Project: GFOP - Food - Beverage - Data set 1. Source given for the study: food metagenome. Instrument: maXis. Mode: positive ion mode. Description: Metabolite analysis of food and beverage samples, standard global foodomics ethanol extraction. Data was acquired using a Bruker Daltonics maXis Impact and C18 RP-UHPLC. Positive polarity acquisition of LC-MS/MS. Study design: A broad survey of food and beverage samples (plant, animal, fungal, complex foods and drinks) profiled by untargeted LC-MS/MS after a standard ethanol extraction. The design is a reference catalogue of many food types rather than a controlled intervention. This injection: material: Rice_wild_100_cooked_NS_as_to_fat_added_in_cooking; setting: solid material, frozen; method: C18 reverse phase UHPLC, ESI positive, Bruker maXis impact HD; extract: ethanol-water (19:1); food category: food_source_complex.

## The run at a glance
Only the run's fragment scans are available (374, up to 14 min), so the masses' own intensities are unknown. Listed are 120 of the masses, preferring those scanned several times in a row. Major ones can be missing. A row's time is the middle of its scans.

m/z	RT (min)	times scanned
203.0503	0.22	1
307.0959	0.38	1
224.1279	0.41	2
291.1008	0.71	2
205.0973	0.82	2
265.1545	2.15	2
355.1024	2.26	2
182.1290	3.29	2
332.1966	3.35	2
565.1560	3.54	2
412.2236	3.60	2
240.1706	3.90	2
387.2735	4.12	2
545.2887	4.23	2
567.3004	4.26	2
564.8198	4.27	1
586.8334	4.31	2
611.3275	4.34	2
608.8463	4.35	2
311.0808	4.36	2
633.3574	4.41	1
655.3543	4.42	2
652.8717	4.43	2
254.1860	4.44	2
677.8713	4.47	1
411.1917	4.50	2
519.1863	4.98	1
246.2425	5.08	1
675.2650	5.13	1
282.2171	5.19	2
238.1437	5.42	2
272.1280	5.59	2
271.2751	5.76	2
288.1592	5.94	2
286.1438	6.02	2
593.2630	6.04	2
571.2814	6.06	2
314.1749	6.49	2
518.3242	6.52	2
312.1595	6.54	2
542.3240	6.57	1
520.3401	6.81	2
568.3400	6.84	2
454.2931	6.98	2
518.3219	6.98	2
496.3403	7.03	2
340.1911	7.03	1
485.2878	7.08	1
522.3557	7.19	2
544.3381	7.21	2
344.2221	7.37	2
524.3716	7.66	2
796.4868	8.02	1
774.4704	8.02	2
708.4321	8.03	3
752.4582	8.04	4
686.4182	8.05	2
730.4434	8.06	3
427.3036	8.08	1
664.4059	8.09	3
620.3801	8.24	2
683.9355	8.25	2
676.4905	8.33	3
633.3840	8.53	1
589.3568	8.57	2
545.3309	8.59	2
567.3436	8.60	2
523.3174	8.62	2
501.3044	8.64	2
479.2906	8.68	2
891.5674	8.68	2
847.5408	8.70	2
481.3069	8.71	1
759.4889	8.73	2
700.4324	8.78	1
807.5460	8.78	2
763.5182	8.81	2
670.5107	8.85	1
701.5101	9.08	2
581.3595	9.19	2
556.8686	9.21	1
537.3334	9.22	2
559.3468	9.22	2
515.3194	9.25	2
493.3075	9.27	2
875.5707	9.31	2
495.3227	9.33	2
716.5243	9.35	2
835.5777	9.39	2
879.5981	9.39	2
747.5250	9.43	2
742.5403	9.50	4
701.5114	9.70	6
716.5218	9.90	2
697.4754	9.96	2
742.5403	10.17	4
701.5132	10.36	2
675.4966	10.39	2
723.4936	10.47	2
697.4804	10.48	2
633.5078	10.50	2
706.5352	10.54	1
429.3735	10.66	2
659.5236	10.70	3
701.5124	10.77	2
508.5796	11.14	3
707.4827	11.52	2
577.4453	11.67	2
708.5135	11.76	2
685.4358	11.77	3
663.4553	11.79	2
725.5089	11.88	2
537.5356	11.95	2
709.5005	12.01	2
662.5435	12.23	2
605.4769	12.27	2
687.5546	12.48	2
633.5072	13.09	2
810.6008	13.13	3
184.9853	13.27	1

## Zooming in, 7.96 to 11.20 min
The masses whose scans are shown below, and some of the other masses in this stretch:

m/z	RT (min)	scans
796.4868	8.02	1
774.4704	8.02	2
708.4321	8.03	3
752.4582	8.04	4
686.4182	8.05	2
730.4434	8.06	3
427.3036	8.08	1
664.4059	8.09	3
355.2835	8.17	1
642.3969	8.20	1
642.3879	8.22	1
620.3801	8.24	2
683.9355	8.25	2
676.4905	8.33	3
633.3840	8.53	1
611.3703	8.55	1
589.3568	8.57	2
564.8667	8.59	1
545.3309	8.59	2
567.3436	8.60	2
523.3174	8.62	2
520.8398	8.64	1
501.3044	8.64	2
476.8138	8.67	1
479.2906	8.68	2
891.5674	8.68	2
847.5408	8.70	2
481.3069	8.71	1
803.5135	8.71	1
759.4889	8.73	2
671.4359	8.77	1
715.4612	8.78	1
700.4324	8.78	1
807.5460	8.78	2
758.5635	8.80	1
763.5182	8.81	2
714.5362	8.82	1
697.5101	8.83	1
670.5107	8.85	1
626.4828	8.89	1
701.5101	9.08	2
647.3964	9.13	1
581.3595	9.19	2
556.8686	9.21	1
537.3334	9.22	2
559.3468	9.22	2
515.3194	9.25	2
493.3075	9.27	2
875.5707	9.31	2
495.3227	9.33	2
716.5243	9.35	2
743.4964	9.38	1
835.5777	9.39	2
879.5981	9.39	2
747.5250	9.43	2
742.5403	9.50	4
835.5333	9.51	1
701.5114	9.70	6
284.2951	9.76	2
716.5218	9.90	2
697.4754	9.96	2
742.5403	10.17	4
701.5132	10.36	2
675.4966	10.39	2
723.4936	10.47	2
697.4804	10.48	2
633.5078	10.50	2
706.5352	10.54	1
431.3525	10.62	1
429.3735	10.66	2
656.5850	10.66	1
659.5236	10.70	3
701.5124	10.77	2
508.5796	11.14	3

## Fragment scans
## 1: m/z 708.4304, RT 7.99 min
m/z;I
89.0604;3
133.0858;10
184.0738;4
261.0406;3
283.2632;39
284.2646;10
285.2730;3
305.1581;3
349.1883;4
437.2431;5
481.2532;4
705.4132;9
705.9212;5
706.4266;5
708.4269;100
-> By mass alone: 133.0858 C6H13O3+, 89.0604 C4H9O2+. Often a marker: 133.0858 (polyethylene glycol unit); isomers are possible.

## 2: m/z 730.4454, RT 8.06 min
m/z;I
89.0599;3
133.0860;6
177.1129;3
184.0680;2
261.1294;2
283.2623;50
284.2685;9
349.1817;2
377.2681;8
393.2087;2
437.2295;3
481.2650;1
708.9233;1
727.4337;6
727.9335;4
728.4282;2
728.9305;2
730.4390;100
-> By mass alone: 133.0860 C6H13O3+, 89.0599 C4H9O2+.

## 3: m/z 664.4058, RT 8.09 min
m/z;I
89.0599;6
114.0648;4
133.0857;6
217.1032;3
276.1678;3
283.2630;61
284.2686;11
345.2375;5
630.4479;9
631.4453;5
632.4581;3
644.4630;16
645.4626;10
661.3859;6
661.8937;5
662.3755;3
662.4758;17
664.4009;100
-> By mass alone: 133.0857 C6H13O3+, 89.0599 C4H9O2+.

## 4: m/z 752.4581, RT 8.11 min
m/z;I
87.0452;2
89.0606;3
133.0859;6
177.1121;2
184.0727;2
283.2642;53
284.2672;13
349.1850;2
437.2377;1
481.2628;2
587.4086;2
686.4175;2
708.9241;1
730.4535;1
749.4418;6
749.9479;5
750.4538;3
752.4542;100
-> By mass alone: 133.0859 C6H13O3+. Formula candidates: C40H66NO12+ 0.33.

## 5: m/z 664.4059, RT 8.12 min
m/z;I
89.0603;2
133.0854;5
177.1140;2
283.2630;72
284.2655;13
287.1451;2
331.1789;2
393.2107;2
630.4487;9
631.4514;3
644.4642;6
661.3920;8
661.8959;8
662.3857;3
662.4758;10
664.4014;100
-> Formula candidates: C36H58NO10+ 0.12.

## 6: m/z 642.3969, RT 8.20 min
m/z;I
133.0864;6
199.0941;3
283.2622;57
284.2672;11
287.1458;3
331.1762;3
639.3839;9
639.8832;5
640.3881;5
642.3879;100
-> By mass alone: 133.0864 C6H13O3+. Formula candidates: C35H57NNaO8+ 0.16.

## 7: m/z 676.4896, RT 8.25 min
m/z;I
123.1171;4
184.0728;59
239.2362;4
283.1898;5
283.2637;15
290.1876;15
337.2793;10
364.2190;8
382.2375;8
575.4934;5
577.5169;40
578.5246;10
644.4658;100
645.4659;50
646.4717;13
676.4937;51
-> [M+H]+ of PC 28:1, C36H70NO8P (rule-based lipid annotation). Only the total of carbons and double bonds is known.

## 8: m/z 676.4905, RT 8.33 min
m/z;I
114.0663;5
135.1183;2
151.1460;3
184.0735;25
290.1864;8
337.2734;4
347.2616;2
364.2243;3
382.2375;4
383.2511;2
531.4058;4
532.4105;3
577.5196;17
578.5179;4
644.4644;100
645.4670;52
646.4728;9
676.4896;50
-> Precursor loses CH4O to 644.4644. Tentative composition C36H71NO8P+. Estimated probability 0.64.

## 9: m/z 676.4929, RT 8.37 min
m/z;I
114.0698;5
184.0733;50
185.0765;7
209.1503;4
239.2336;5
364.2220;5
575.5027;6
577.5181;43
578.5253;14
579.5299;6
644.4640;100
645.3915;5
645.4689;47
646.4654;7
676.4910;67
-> Assigned product ions: 644.4640 C35H67NO7P+, 184.0733 C5H15NO4P+. Tentative composition C36H71NO8P+. Estimated probability 0.64.

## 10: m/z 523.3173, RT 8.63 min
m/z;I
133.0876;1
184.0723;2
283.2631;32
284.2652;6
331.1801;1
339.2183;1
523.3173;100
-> Formula candidates: C31H43N2O5+ 0.31.

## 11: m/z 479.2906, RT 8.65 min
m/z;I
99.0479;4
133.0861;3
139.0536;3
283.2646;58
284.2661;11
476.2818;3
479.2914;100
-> By mass alone: 133.0861 C6H13O3+. Formula candidates: C29H39N2O4+ 0.18.

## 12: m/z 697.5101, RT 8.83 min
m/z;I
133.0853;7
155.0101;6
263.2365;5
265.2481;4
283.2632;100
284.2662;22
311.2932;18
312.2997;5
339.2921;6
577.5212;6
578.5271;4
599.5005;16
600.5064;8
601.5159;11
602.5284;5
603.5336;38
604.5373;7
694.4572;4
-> Tentative composition C36H73O12+. This ion alone may not settle the call.

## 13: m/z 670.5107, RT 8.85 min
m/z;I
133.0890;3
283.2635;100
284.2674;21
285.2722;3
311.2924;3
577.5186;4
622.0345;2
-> Tentative composition C34H72NO11+. This spectrum alone may not be enough to confirm it. Estimated probability 0.53.
Chance of each structure for C34H68O11 [M+NH4]+:
- C=COCCOCCOCCOCCOCCOCCOCCOCCOCCOCCOCCCCCCCCCCCC 0.10
- something else 0.90

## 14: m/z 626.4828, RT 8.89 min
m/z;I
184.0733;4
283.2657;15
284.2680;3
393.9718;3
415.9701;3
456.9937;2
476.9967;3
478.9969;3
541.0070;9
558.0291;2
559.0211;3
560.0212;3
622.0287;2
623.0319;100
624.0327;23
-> The ion is C32H68NO10+. Much of the strong signal is not assigned to this ion.

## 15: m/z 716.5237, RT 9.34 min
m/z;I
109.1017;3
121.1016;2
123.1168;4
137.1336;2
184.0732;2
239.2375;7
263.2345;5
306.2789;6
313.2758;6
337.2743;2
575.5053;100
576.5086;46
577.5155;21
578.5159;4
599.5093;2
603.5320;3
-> Fragments: 575.5053 C37H67O4+, 306.2789 C20H36NO+, 239.2375 C16H31O+. [M+H]+ of PE 34:2, C39H74NO8P (rule-based lipid annotation). Only the total of carbons and double bonds is known.

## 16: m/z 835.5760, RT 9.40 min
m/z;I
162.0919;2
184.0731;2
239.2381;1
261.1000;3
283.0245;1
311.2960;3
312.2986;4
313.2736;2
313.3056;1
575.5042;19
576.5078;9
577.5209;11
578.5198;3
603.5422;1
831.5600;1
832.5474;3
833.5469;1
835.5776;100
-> The ion is C42H84NaO14+. This ion alone may not settle the call.

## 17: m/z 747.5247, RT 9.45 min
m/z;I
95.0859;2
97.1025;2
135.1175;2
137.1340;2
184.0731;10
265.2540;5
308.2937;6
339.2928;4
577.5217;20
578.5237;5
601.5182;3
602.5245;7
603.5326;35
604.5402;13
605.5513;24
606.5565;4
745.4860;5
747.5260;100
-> By mass alone: 135.1175 C10H15+, 95.0859 C7H11+.

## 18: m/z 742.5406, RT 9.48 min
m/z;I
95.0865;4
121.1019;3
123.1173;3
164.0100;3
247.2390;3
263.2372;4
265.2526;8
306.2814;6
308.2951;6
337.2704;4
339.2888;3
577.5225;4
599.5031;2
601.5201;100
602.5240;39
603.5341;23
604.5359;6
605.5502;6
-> [M+H]+ of PE 36:3, C41H76NO8P (rule-based lipid annotation).

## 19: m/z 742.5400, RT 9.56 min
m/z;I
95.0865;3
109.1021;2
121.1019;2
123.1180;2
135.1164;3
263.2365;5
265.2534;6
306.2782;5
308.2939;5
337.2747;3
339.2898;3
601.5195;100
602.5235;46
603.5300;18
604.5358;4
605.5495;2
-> Fragments: 601.5195 C39H69O4+, 306.2782 C20H36NO+, 265.2534 C18H33O+, 263.2365 C18H31O+. phosphatidylethanolamine; PE 36:3; C41H76NO8P; [M+H]+.

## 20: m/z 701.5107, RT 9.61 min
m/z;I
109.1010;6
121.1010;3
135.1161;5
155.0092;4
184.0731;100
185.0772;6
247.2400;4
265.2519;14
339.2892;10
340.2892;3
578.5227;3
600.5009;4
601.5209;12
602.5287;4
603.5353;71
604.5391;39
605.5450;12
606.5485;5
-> Precursor loses H3PO4 to 603.5353. By mass alone: 109.1010 C8H13+.

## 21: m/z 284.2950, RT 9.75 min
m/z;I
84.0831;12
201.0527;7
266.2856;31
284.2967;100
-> Precursor loses H2O to 266.2856. The ion is C18H38NO+.

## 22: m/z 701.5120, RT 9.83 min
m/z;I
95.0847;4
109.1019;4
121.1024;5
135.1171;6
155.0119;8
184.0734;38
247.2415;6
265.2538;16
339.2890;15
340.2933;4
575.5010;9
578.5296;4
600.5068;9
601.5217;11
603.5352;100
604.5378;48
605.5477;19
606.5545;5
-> Precursor loses H3PO4 to 603.5352. By mass alone: 135.1171 C10H15+.

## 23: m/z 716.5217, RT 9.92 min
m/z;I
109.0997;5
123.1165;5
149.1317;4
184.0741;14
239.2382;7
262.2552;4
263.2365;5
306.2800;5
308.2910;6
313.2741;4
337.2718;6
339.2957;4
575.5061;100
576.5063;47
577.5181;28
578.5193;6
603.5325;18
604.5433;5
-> Assigned product ions: 577.5181 C37H69O4+, 575.5061 C37H67O4+. The ion is C39H75NO8P+. Estimated probability 1.00. Class: Glycerophospholipids.

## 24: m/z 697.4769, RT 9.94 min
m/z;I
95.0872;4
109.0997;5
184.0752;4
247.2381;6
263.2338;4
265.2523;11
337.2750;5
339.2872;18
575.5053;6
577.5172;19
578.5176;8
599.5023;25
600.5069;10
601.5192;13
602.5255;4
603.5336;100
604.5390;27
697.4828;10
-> Tentative composition C39H70O8P+. A better scan would help confirm this. Much of the strong signal is not assigned to this ion.

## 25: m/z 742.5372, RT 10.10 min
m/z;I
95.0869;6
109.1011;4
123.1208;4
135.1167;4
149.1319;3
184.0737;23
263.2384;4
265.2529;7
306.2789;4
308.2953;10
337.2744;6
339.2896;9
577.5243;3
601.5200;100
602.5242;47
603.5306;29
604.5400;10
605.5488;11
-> The ion is C41H77NO8P+. Estimated probability 0.99. Class: Glycerophospholipids.

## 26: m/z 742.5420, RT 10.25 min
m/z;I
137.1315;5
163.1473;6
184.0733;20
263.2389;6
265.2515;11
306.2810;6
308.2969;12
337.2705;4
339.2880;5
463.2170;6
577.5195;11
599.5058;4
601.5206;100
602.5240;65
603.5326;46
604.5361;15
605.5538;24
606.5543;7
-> The ion is C41H77NO8P+. Estimated probability 0.99. Class: Glycerophospholipids.

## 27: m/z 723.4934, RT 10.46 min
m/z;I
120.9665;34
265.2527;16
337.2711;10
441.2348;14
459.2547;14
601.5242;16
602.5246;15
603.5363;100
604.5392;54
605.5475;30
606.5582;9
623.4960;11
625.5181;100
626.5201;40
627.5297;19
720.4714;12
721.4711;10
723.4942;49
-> Precursor loses H3PO4 to 625.5181. Likely formula C39H73O8P ([M+Na]+, ion C39H73NaO8P+).

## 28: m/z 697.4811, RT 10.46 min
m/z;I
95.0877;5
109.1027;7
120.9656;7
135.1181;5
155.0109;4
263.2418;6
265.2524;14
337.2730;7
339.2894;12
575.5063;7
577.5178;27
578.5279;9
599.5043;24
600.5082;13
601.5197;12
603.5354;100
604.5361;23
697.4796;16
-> Precursor loses H3PO4 to 599.5043. The ion is C39H70O8P+. A better scan would help confirm this. Much of the strong signal is not assigned to this ion.

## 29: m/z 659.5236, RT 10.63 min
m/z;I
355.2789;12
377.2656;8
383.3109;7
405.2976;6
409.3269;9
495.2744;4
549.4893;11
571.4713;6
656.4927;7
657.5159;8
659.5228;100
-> Tentative composition C39H72NaO6+. A better scan would help confirm this.

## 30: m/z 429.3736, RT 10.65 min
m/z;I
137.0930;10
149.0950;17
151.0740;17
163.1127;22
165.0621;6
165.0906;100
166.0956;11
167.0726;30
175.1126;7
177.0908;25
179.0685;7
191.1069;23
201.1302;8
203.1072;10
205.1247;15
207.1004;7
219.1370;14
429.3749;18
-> The ion is C29H49O2+. A better scan would help confirm this. Estimated probability 0.95.

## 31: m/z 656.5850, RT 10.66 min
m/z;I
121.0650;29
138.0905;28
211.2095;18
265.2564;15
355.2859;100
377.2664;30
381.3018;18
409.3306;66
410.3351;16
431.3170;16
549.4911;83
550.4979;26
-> Peaks explained: 355.2859 C21H39O4+, 121.0650 C8H9O+. The ion is C39H78NO6+.

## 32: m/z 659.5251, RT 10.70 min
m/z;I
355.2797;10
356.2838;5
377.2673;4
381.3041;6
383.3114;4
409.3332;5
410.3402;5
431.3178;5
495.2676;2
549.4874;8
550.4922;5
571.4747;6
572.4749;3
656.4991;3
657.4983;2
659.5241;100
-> Tentative composition C39H72NaO6+. A better scan would help confirm this.

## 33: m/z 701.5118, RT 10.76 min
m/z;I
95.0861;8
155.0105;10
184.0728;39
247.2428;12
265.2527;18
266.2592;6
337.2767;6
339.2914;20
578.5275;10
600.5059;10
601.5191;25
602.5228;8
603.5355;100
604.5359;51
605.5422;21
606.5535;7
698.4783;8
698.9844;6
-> Precursor loses H3PO4 to 603.5355. By mass alone: 95.0861 C7H11+.

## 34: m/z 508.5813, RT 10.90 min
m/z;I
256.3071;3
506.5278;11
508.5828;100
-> The ion is C35H74N+. A better scan would help confirm this.

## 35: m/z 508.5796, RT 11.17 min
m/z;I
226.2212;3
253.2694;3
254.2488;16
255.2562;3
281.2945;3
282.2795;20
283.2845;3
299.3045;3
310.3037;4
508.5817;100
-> Tentative composition C35H74N+. A better scan would help confirm this.

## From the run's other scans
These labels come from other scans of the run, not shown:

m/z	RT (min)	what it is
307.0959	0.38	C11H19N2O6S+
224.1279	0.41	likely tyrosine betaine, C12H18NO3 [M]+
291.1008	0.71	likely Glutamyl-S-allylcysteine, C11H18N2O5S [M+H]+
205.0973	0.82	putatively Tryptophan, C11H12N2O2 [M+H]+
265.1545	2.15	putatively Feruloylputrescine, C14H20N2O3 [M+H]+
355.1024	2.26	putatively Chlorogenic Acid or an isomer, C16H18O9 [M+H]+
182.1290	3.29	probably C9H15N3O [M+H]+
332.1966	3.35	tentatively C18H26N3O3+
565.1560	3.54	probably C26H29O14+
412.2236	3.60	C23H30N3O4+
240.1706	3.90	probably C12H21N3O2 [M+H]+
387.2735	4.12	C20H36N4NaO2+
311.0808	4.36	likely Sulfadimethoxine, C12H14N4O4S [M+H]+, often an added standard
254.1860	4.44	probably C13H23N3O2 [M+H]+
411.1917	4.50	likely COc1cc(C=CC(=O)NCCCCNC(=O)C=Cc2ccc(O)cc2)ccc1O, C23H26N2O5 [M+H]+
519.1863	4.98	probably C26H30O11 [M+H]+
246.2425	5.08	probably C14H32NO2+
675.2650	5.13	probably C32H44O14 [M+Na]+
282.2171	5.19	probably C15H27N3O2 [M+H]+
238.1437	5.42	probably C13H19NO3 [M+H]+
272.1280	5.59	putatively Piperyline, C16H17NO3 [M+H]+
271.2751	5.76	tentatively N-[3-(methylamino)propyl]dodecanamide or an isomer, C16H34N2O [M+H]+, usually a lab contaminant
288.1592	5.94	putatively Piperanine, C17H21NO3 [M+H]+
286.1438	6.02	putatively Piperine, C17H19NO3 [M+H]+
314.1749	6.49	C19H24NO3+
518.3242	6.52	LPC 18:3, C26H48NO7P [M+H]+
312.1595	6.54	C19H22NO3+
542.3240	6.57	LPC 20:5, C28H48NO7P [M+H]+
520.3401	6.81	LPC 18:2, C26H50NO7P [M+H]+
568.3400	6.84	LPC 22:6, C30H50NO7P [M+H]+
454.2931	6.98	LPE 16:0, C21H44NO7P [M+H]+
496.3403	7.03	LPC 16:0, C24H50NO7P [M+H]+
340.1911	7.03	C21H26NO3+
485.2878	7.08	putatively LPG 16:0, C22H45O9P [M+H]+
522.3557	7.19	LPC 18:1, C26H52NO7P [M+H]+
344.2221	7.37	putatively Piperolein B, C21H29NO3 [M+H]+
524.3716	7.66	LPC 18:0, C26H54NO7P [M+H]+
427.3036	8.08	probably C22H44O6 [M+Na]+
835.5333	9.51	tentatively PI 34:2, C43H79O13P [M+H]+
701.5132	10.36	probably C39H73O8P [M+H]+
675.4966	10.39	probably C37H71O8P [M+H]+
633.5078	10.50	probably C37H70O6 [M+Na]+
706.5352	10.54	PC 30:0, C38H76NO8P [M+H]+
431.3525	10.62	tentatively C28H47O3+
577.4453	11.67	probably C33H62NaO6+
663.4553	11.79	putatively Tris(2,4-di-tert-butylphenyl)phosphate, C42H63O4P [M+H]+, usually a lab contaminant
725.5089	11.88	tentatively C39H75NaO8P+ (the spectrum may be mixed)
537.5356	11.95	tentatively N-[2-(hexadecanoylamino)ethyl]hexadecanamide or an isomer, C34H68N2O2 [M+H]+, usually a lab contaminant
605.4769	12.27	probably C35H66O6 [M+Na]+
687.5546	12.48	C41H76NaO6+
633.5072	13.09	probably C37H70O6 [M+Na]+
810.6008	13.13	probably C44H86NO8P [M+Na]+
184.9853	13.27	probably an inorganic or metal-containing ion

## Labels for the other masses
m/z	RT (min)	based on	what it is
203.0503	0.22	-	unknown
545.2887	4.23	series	probably a PEG-type polymer or detergent, one of a series with steps of C2H4O
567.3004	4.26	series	probably a PEG-type polymer or detergent, one of a series with steps of C2H4O
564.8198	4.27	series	probably a PEG-type polymer or detergent, one of a series with steps of C2H4O
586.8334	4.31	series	probably a PEG-type polymer or detergent, one of a series with steps of C2H4O
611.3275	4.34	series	probably a PEG-type polymer or detergent, one of a series with steps of C2H4O
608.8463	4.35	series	probably a PEG-type polymer or detergent, one of a series with steps of C2H4O
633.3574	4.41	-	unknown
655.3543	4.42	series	probably a PEG-type polymer or detergent, one of a series with steps of C2H4O
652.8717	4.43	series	probably a PEG-type polymer or detergent, one of a series with steps of C2H4O
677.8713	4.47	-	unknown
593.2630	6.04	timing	probably [2M+Na]+ of the molecule that gives 286.1438 (putatively Piperine)
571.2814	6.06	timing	probably [2M+H]+ of the molecule that gives 286.1438 (putatively Piperine)
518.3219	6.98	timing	probably [M+Na]+ of the molecule that gives 496.3403 (LPC 16:0)
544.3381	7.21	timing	probably [M+Na]+ of the molecule that gives 522.3557 (LPC 18:1)
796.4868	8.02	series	probably a PEG-type polymer or detergent, one of a series with steps of C2H4O
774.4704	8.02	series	probably a PEG-type polymer or detergent, one of a series with steps of C2H4O
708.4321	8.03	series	probably a PEG-type polymer or detergent, one of a series with steps of C2H4O
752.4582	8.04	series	probably a PEG-type polymer or detergent, one of a series with steps of C2H4O
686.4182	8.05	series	probably a PEG-type polymer or detergent, one of a series with steps of C2H4O
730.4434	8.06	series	probably a PEG-type polymer or detergent, one of a series with steps of C2H4O
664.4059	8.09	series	probably a PEG-type polymer or detergent, one of a series with steps of C2H4O
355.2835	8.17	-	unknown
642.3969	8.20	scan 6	unknown
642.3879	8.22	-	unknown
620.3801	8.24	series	probably a PEG-type polymer or detergent, one of a series with steps of C2H4O
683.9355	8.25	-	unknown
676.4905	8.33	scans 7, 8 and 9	PC 28:1, C36H70NO8P [M+H]+
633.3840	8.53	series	probably a PEG-type polymer or detergent, one of a series with steps of C2H4O
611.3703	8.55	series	probably a PEG-type polymer or detergent, one of a series with steps of C2H4O
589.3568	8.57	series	probably a PEG-type polymer or detergent, one of a series with steps of C2H4O
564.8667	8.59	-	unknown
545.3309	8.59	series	probably a PEG-type polymer or detergent, one of a series with steps of C2H4O
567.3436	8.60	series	probably a PEG-type polymer or detergent, one of a series with steps of C2H4O
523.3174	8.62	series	probably a PEG-type polymer or detergent, one of a series with steps of C2H4O
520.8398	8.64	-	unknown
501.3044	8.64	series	probably a PEG-type polymer or detergent, one of a series with steps of C2H4O
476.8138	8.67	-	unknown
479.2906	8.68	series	probably a PEG-type polymer or detergent, one of a series with steps of C2H4O
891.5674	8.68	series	probably a PEG-type polymer or detergent, one of a series with steps of C2H4O
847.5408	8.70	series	probably a PEG-type polymer or detergent, one of a series with steps of C2H4O
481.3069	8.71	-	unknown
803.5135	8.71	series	probably a PEG-type polymer or detergent, one of a series with steps of C2H4O
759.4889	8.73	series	probably a PEG-type polymer or detergent, one of a series with steps of C2H4O
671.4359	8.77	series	probably a PEG-type polymer or detergent, one of a series with steps of C2H4O
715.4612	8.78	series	probably a PEG-type polymer or detergent, one of a series with steps of C2H4O
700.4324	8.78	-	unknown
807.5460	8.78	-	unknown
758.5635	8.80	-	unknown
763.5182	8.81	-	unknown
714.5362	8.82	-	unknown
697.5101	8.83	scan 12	tentatively C36H73O12+
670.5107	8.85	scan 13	tentatively C34H72NO11+
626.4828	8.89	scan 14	probably C32H68NO10+ (the spectrum may be mixed)
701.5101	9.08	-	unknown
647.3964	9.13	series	probably a PEG-type polymer or detergent, one of a series with steps of C2H4O
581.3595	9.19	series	probably a PEG-type polymer or detergent, one of a series with steps of C2H4O
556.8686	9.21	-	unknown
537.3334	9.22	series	probably a PEG-type polymer or detergent, one of a series with steps of C2H4O
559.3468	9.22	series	probably a PEG-type polymer or detergent, one of a series with steps of C2H4O
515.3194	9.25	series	probably a PEG-type polymer or detergent, one of a series with steps of C2H4O
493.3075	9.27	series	probably a PEG-type polymer or detergent, one of a series with steps of C2H4O
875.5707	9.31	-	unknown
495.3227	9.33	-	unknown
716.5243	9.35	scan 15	PE 34:2, C39H74NO8P [M+H]+
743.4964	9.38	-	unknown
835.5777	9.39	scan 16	probably C42H84NaO14+
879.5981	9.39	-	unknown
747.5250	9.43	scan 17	unknown
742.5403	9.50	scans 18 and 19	PE 36:3, C41H76NO8P [M+H]+
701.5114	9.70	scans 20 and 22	unknown
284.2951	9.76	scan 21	probably C18H38NO+
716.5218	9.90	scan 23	C39H75NO8P+
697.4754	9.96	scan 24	tentatively C39H70O8P+ (the spectrum may be mixed)
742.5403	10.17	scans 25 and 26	C41H77NO8P+
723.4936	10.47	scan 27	probably C39H73O8P [M+Na]+
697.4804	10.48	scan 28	probably C39H70O8P+ (the spectrum may be mixed)
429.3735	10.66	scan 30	probably C29H49O2+
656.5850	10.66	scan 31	probably C39H78NO6+
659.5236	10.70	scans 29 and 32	tentatively C39H72NaO6+
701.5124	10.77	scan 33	unknown
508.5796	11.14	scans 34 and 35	probably C35H74N+
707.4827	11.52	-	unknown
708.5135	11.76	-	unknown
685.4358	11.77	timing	probably [M+Na]+ of the molecule that gives 663.4553 (putatively Tris(2,4-di-tert-butylphenyl)phosphate), usually a lab contaminant
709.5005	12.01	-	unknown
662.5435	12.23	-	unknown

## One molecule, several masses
- At 6.02 min, 3 masses probably come from one molecule, putatively Piperine (C17H19NO3): 286.1438 [M+H]+, 571.2814 [2M+H]+ and 593.2630 [2M+Na]+.
- At 7.03 min, 2 masses probably come from one molecule, LPC 16:0 (C24H50NO7P): 496.3403 [M+H]+ and 518.3219 [M+Na]+.
- At 7.19 min, 2 masses probably come from one molecule, LPC 18:1 (C26H52NO7P): 522.3557 [M+H]+ and 544.3381 [M+Na]+.
- At 11.79 min, 2 masses probably come from one molecule, putatively Tris(2,4-di-tert-butylphenyl)phosphate (C42H63O4P), usually a lab contaminant: 663.4553 [M+H]+ and 685.4358 [M+Na]+.